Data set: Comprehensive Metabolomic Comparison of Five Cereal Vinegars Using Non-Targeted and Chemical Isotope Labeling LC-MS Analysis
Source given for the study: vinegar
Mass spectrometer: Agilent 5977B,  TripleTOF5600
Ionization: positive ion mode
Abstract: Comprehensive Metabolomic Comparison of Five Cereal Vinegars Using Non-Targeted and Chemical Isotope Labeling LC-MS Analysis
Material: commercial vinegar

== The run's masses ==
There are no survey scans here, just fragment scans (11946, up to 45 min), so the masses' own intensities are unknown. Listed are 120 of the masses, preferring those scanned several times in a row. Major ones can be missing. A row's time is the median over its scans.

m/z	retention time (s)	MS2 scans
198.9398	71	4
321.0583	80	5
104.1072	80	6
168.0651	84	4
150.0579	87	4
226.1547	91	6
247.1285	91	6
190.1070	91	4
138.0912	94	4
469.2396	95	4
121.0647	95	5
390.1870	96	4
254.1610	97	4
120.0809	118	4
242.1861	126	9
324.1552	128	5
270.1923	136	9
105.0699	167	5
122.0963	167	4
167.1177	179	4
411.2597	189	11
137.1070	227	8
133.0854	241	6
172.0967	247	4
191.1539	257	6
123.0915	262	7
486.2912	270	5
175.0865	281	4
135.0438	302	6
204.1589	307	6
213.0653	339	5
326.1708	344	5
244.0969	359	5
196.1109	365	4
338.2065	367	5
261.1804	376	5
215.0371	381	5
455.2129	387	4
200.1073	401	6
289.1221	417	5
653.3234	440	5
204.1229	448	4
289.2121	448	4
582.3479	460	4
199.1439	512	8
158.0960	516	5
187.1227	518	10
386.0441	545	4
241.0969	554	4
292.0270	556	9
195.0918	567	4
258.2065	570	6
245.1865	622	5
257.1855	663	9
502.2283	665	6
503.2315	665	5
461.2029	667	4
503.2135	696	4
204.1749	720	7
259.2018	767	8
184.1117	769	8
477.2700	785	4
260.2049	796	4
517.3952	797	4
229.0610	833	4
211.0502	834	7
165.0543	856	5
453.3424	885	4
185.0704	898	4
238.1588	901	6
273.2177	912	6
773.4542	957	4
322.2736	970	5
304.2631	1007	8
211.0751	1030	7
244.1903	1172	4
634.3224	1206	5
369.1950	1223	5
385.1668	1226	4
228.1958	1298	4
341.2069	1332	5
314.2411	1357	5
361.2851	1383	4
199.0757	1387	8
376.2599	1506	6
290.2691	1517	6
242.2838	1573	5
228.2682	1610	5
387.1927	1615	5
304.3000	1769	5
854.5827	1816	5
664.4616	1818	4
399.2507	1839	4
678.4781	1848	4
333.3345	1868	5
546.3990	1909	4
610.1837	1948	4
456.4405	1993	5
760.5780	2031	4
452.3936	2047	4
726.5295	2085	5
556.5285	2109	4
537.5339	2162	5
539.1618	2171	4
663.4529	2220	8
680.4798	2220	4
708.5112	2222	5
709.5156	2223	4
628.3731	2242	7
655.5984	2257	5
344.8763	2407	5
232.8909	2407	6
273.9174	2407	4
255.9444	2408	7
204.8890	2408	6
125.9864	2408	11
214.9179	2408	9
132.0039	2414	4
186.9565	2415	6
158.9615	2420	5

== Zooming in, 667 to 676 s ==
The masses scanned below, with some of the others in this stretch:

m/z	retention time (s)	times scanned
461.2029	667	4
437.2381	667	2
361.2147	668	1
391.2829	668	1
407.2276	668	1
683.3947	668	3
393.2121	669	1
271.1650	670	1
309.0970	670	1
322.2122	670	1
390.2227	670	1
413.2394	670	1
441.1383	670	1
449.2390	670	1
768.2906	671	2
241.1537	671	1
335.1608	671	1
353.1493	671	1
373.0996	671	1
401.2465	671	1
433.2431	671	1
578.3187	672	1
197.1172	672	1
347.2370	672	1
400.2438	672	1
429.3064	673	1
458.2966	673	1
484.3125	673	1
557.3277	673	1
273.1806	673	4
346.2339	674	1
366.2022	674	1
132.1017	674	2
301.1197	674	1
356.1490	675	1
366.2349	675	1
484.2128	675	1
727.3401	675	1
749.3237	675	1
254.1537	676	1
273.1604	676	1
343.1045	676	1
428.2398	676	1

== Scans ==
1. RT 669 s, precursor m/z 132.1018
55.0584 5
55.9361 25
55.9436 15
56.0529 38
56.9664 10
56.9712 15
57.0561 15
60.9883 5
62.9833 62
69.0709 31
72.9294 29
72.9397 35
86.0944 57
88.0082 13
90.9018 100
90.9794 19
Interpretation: The ion is C6H14NO2+. Much of the strong signal is not assigned to this ion.

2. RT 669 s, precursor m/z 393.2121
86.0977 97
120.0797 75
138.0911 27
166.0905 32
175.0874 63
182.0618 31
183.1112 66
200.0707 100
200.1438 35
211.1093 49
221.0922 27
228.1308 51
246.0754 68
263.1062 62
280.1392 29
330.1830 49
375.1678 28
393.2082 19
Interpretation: Tentatively Leu-Asn-Phe, CC(C)CC(N)C(=O)NC(CC(N)=O)C(=O)NC(Cc1ccccc1)C(=O)O or a related isomer (C19H28N4O5, [M+H]+). Confidence 0.51. Class: Polypeptides.
Structure candidates for C19H28N4O5 [M+H]+, most likely first: Leu-Asn-Phe, CC(C)CC(N)C(=O)NC(CC(N)=O)C(=O)NC(Cc1ccccc1)C(=O)O, p=0.29; Ile-Asn-Phe, CCC(C)C(N)C(=O)NC(CC(N)=O)C(=O)NC(Cc1ccccc1)C(=O)O, p=0.10; none of these, p=0.61
Peaks: m/z 86.0977 C5H12N+; m/z 138.0911 C8H12NO+; m/z 175.0874 C10H11N2O+; m/z 182.0618 C12H8NO+; m/z 200.0707 C12H10NO2+ loss of C7H19N3O3; m/z 200.1438 C14H18N+ loss of C5H11N3O5; m/z 211.1093 C10H15N2O3+ loss of C9H14N2O2; m/z 221.0922 C11H13N2O3+ loss of C8H16N2O2; m/z 330.1830 C18H24N3O3+ loss of CH5NO2

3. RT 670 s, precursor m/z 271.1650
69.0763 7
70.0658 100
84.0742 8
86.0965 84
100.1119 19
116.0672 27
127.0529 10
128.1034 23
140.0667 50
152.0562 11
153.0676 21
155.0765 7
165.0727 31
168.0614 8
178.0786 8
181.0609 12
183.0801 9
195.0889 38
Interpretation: Ion C13H23N2O4+, likely [M+H]+ of C13H22N2O4; structure open. Confidence 0.81. Class: Carboxylic acids and derivatives.
Peaks: m/z 70.0658 C4H8N+; m/z 86.0965 C5H12N+ loss of C8H11NO4; m/z 100.1119 C6H14N+ loss of C7H9NO4; m/z 195.0889 C10H13NO3+•

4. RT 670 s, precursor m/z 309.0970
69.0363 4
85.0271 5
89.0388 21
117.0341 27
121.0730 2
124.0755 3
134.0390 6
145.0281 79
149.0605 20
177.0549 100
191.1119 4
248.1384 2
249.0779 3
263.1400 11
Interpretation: Ion C15H17O7+, likely [M+H]+ of C15H16O7; structure open. Confidence 0.86. Class: Cinnamic acids and derivatives.
Peaks: m/z 89.0388 C7H5+; m/z 117.0341 C8H5O+ loss of C7H12O6; m/z 145.0281 C9H5O2+ loss of C6H12O5; m/z 149.0605 C9H9O2+ loss of C6H8O5; m/z 177.0549 C10H9O3+ loss of C5H8O4

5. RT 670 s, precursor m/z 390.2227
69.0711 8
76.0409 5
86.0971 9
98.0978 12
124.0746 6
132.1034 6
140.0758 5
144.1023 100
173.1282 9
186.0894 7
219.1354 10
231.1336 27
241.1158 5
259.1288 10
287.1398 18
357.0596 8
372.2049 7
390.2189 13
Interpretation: Ion C17H32N3O7+, likely [M+H]+ of C17H31N3O7; structure open. Confidence 0.84.
Peaks: m/z 69.0711 C5H9+; m/z 86.0971 C5H12N+; m/z 98.0978 C6H12N+; m/z 144.1023 C7H14NO2+; m/z 173.1282 C8H17N2O2+; m/z 219.1354 C9H19N2O4+ loss of C8H13NO3; m/z 231.1336 C10H19N2O4+ loss of C7H13NO3; m/z 259.1288 C11H19N2O5+ loss of C6H13NO2; m/z 287.1398 C16H19N2O3+

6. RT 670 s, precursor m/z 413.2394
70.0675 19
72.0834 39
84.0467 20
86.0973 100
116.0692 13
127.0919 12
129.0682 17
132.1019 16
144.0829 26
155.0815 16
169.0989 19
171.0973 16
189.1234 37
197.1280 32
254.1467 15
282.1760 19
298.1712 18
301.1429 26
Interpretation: Tentative composition C19H33N4O6+. Confidence 0.54.
Peaks: m/z 86.0973 C5H12N+; m/z 132.1019 C6H14NO2+; m/z 155.0815 C7H11N2O2+; m/z 189.1234 C8H17N2O3+; m/z 197.1280 C10H17N2O2+

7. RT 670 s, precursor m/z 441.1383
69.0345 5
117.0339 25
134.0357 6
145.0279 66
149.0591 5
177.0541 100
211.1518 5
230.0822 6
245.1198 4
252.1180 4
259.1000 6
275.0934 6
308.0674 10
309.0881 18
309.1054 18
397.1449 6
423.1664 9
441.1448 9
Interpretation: The ion is C20H25O11+. Confidence 0.99. Class: Cinnamic acids and derivatives.
Peaks: m/z 69.0345 C4H5O+; m/z 117.0339 C8H5O+; m/z 145.0279 C9H5O2+; m/z 149.0591 C9H9O2+; m/z 177.0541 C10H9O3+; m/z 275.0934 C15H15O5+ loss of C5H10O6; m/z 441.1448 precursor

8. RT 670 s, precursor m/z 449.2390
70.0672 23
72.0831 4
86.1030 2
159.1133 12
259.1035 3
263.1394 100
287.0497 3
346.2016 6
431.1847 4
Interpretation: Ion C22H33N4O6+, likely [M+H]+ of C22H32N4O6; structure open. Confidence 0.98. Class: Carboxylic acids and derivatives.
Structure candidates for C22H32N4O6 [M+H]+, most likely first: CC(C)C(NC(=O)C(N)CO)C(=O)N1CCCC1C(=O)NC(Cc1ccccc1)C(=O)O (in silico), p=0.21; none of these, p=0.79
Peaks: m/z 159.1133 C7H15N2O2+; m/z 263.1394 C14H19N2O3+ loss of C8H14N2O3; m/z 346.2016 C20H28NO4+ loss of C2H5N3O2

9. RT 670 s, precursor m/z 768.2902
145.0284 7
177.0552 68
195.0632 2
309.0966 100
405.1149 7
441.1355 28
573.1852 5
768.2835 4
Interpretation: The ion is C32H50NO20+. Confidence 0.98. Class: Cinnamic acids and derivatives.
Peaks: m/z 145.0284 C9H5O2+; m/z 177.0552 C10H9O3+; m/z 309.0966 C15H17O7+; m/z 405.1149 C27H17O4+

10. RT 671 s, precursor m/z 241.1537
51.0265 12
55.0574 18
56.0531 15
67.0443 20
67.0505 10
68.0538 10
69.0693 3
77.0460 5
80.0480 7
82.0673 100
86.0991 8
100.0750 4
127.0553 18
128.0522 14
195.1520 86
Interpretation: Tentative composition C12H21N2O3+. Much of the strong signal is not assigned to this ion.

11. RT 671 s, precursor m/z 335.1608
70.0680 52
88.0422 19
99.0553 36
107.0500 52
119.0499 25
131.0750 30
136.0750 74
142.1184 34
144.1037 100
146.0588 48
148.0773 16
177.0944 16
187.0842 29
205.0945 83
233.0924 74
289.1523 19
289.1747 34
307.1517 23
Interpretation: By mass alone: 107.0500 C7H7O+, 99.0553 C4H7N2O+. No formula scored well. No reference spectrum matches.

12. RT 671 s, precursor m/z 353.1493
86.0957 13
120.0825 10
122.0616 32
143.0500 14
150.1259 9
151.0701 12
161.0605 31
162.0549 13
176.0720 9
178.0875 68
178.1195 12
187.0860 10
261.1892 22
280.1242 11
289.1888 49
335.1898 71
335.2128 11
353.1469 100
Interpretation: By mass alone: 86.0957 C5H12N+. No formula scored well. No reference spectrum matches.

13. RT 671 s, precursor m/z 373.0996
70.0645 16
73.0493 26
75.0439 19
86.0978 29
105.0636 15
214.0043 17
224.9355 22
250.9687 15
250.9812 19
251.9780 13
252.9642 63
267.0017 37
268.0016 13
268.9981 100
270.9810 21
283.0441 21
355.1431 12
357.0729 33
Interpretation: By mass alone: 75.0439 C3H7O2+, 70.0645 C4H8N+. No formula scored well. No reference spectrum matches.

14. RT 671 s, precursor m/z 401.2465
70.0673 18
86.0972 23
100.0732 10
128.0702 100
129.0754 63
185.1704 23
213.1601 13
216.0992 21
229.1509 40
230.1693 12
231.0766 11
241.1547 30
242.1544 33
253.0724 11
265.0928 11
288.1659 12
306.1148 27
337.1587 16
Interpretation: Tentative composition C19H34N3O6+. The selected precursor is its M+1 isotope peak.

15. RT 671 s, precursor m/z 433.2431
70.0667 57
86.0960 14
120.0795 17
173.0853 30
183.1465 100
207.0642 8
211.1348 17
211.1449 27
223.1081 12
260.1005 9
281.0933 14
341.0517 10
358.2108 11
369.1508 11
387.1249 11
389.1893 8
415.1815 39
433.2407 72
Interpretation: Mass differences fit C2H5NO2 to 358.2108. By mass alone: 86.0960 C5H12N+. No formula scored well. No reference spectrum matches.

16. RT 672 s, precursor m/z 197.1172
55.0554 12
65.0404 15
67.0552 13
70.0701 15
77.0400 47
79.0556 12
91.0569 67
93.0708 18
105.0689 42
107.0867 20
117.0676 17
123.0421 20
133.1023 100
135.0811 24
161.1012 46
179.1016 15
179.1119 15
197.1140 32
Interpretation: The ion is C11H17O3+.

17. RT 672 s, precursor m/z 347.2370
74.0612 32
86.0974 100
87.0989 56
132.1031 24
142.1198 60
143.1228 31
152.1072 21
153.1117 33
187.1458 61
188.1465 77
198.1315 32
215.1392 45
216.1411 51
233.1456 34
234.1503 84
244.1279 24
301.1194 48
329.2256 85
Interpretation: By mass alone: 132.1031 C6H14NO2+, 86.0974 C5H12N+, 74.0612 C3H8NO+. No formula scored well. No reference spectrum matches.

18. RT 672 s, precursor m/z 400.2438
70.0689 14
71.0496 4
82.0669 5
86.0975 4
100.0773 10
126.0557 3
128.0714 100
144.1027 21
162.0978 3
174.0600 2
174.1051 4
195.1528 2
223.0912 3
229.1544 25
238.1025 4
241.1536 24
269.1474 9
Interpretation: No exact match. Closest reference: diprotin A, CCC(C)C(N)C(=O)N1CCCC1C(=O)NC(C(=O)O)C(C)CC ([M+H]+ 342.2387), shifted by +58.0055 (+C2H2O2). Likely C19H33N3O6, observed as [M+H]+. The formula is firmer than the structure.
Peaks: m/z 86.0975 C5H12N+; m/z 126.0557 C6H8NO2+; m/z 128.0714 C6H10NO2+; m/z 144.1027 C7H14NO2+; m/z 229.1544 C11H21N2O3+ loss of C8H13NO3; m/z 241.1536 C12H21N2O3+ loss of C7H13NO3

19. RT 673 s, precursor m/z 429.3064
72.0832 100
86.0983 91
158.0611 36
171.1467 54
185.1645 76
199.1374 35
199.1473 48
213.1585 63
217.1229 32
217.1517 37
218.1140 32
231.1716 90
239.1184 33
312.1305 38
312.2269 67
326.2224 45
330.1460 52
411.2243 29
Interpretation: Tentative composition C21H41N4O5+.

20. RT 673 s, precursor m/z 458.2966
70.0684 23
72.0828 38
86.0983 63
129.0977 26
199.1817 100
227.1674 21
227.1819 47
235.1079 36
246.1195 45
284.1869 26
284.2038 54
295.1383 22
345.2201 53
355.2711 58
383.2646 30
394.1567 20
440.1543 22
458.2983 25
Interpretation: Tentative composition C21H40N5O6+. Confidence 0.84.
Peaks: m/z 199.1817 C11H23N2O+; m/z 227.1674 C16H21N+•; m/z 235.1079 C12H15N2O3+; m/z 246.1195 C8H16N5O4+; m/z 284.1869 C15H26NO4+ loss of C6H14N4O2; m/z 345.2201 C20H29N2O3+; m/z 355.2711 C18H35N4O3+ loss of C3H5NO3; m/z 383.2646 C19H35N4O4+ loss of C2H5NO2; m/z 458.2983 precursor

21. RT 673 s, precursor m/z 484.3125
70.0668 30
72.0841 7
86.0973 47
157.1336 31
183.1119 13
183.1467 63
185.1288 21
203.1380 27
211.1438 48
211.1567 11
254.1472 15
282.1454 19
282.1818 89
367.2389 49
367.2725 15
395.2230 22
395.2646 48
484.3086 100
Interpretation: By mass alone: 86.0973 C5H12N+. No formula scored well. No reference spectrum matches.

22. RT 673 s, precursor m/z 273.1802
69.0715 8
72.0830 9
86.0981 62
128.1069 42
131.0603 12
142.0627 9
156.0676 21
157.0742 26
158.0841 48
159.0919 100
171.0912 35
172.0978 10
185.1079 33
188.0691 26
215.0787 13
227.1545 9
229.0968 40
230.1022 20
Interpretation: Ion C13H25N2O4+, likely [M+H]+ of C13H24N2O4; structure open. Confidence 0.98. Class: Carboxylic acids and derivatives.
Peaks: m/z 128.1069 C7H14NO+ loss of C6H11NO3; m/z 131.0603 C8H7N2+; m/z 158.0841 C10H10N2+•; m/z 159.0919 C10H11N2+; m/z 171.0912 C11H11N2+; m/z 172.0978 C8H14NO3+ loss of C5H11NO; m/z 185.1079 C12H13N2+

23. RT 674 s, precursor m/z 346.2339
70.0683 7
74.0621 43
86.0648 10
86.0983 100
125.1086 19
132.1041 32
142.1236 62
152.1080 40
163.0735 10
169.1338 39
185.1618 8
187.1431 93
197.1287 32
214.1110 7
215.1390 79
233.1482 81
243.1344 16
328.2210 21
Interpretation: Tentative composition C16H32N3O5+. A better scan would help confirm this.

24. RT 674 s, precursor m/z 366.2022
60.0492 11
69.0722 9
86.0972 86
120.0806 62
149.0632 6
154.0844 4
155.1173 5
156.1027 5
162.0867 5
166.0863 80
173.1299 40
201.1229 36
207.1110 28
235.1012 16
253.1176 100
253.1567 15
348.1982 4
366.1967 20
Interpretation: Ion C18H28N3O5+, likely [M+H]+ of C18H27N3O5; structure open. Confidence 0.96. Class: Polypeptides.
Structure candidates for C18H27N3O5 [M+H]+, most likely first: Ile-Ser-Phe, CCC(C)C(N)C(=O)NC(CO)C(=O)NC(Cc1ccccc1)C(=O)O, p=0.50; Leu-Ser-Phe, CC(C)CC(N)C(=O)NC(CO)C(=O)NC(Cc1ccccc1)C(=O)O, p=0.12; none of these, p=0.38
Peaks: m/z 86.0972 C5H12N+; m/z 120.0806 C8H10N+; m/z 155.1173 C8H15N2O+; m/z 156.1027 C8H14NO2+; m/z 162.0867 C5H12N3O3+; m/z 166.0863 C9H12NO2+; m/z 173.1299 C8H17N2O2+ loss of C10H11NO3; m/z 201.1229 C9H17N2O3+ loss of C9H11NO2; m/z 235.1012 C16H13NO+•; m/z 253.1176 C12H17N2O4+ loss of C6H11NO; m/z 253.1567 C13H21N2O3+ loss of C5H7NO2

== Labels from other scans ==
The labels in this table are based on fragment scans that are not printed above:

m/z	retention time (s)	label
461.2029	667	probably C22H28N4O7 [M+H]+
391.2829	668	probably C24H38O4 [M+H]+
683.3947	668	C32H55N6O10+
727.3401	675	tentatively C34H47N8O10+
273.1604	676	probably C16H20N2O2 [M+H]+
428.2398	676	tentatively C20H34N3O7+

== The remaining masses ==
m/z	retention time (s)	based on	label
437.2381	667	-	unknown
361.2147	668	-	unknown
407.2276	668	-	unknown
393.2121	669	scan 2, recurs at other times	tentatively Leu-Asn-Phe or an isomer, C19H28N4O5 [M+H]+ (perhaps background, or a peak's tail)
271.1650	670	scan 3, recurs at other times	probably C13H22N2O4 [M+H]+ (perhaps background, or a peak's tail)
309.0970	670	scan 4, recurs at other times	probably C15H16O7 [M+H]+ (perhaps background, or a peak's tail)
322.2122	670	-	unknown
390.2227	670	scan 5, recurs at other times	probably C17H31N3O7 [M+H]+ (perhaps background, or a peak's tail)
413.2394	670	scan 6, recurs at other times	tentatively C19H33N4O6+ (perhaps background, or a peak's tail)
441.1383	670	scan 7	C20H25O11+
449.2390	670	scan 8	probably C22H32N4O6 [M+H]+
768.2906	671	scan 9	C32H50NO20+
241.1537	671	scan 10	tentatively C12H21N2O3+ (the spectrum may be mixed)
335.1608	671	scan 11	unknown
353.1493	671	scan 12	unknown
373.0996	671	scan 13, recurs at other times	unknown (perhaps background, or a peak's tail)
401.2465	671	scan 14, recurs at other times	perhaps an isotope peak of C19H34N3O6+ (perhaps background, or a peak's tail)
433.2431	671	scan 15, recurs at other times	unknown (perhaps background, or a peak's tail)
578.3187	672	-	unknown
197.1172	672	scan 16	probably C11H17O3+
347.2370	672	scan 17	unknown
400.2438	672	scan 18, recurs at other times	probably C19H33N3O6 [M+H]+ (perhaps background, or a peak's tail)
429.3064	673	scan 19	tentatively C21H41N4O5+
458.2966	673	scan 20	tentatively C21H40N5O6+
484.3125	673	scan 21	unknown
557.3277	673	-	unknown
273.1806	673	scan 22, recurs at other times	probably C13H24N2O4 [M+H]+ (perhaps background, or a peak's tail)
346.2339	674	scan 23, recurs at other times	tentatively C16H32N3O5+ (perhaps background, or a peak's tail)
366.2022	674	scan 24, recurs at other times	probably C18H27N3O5 [M+H]+ (perhaps background, or a peak's tail)
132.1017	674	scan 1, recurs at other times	probably C6H14NO2+ (the spectrum may be mixed) (perhaps background, or a peak's tail)
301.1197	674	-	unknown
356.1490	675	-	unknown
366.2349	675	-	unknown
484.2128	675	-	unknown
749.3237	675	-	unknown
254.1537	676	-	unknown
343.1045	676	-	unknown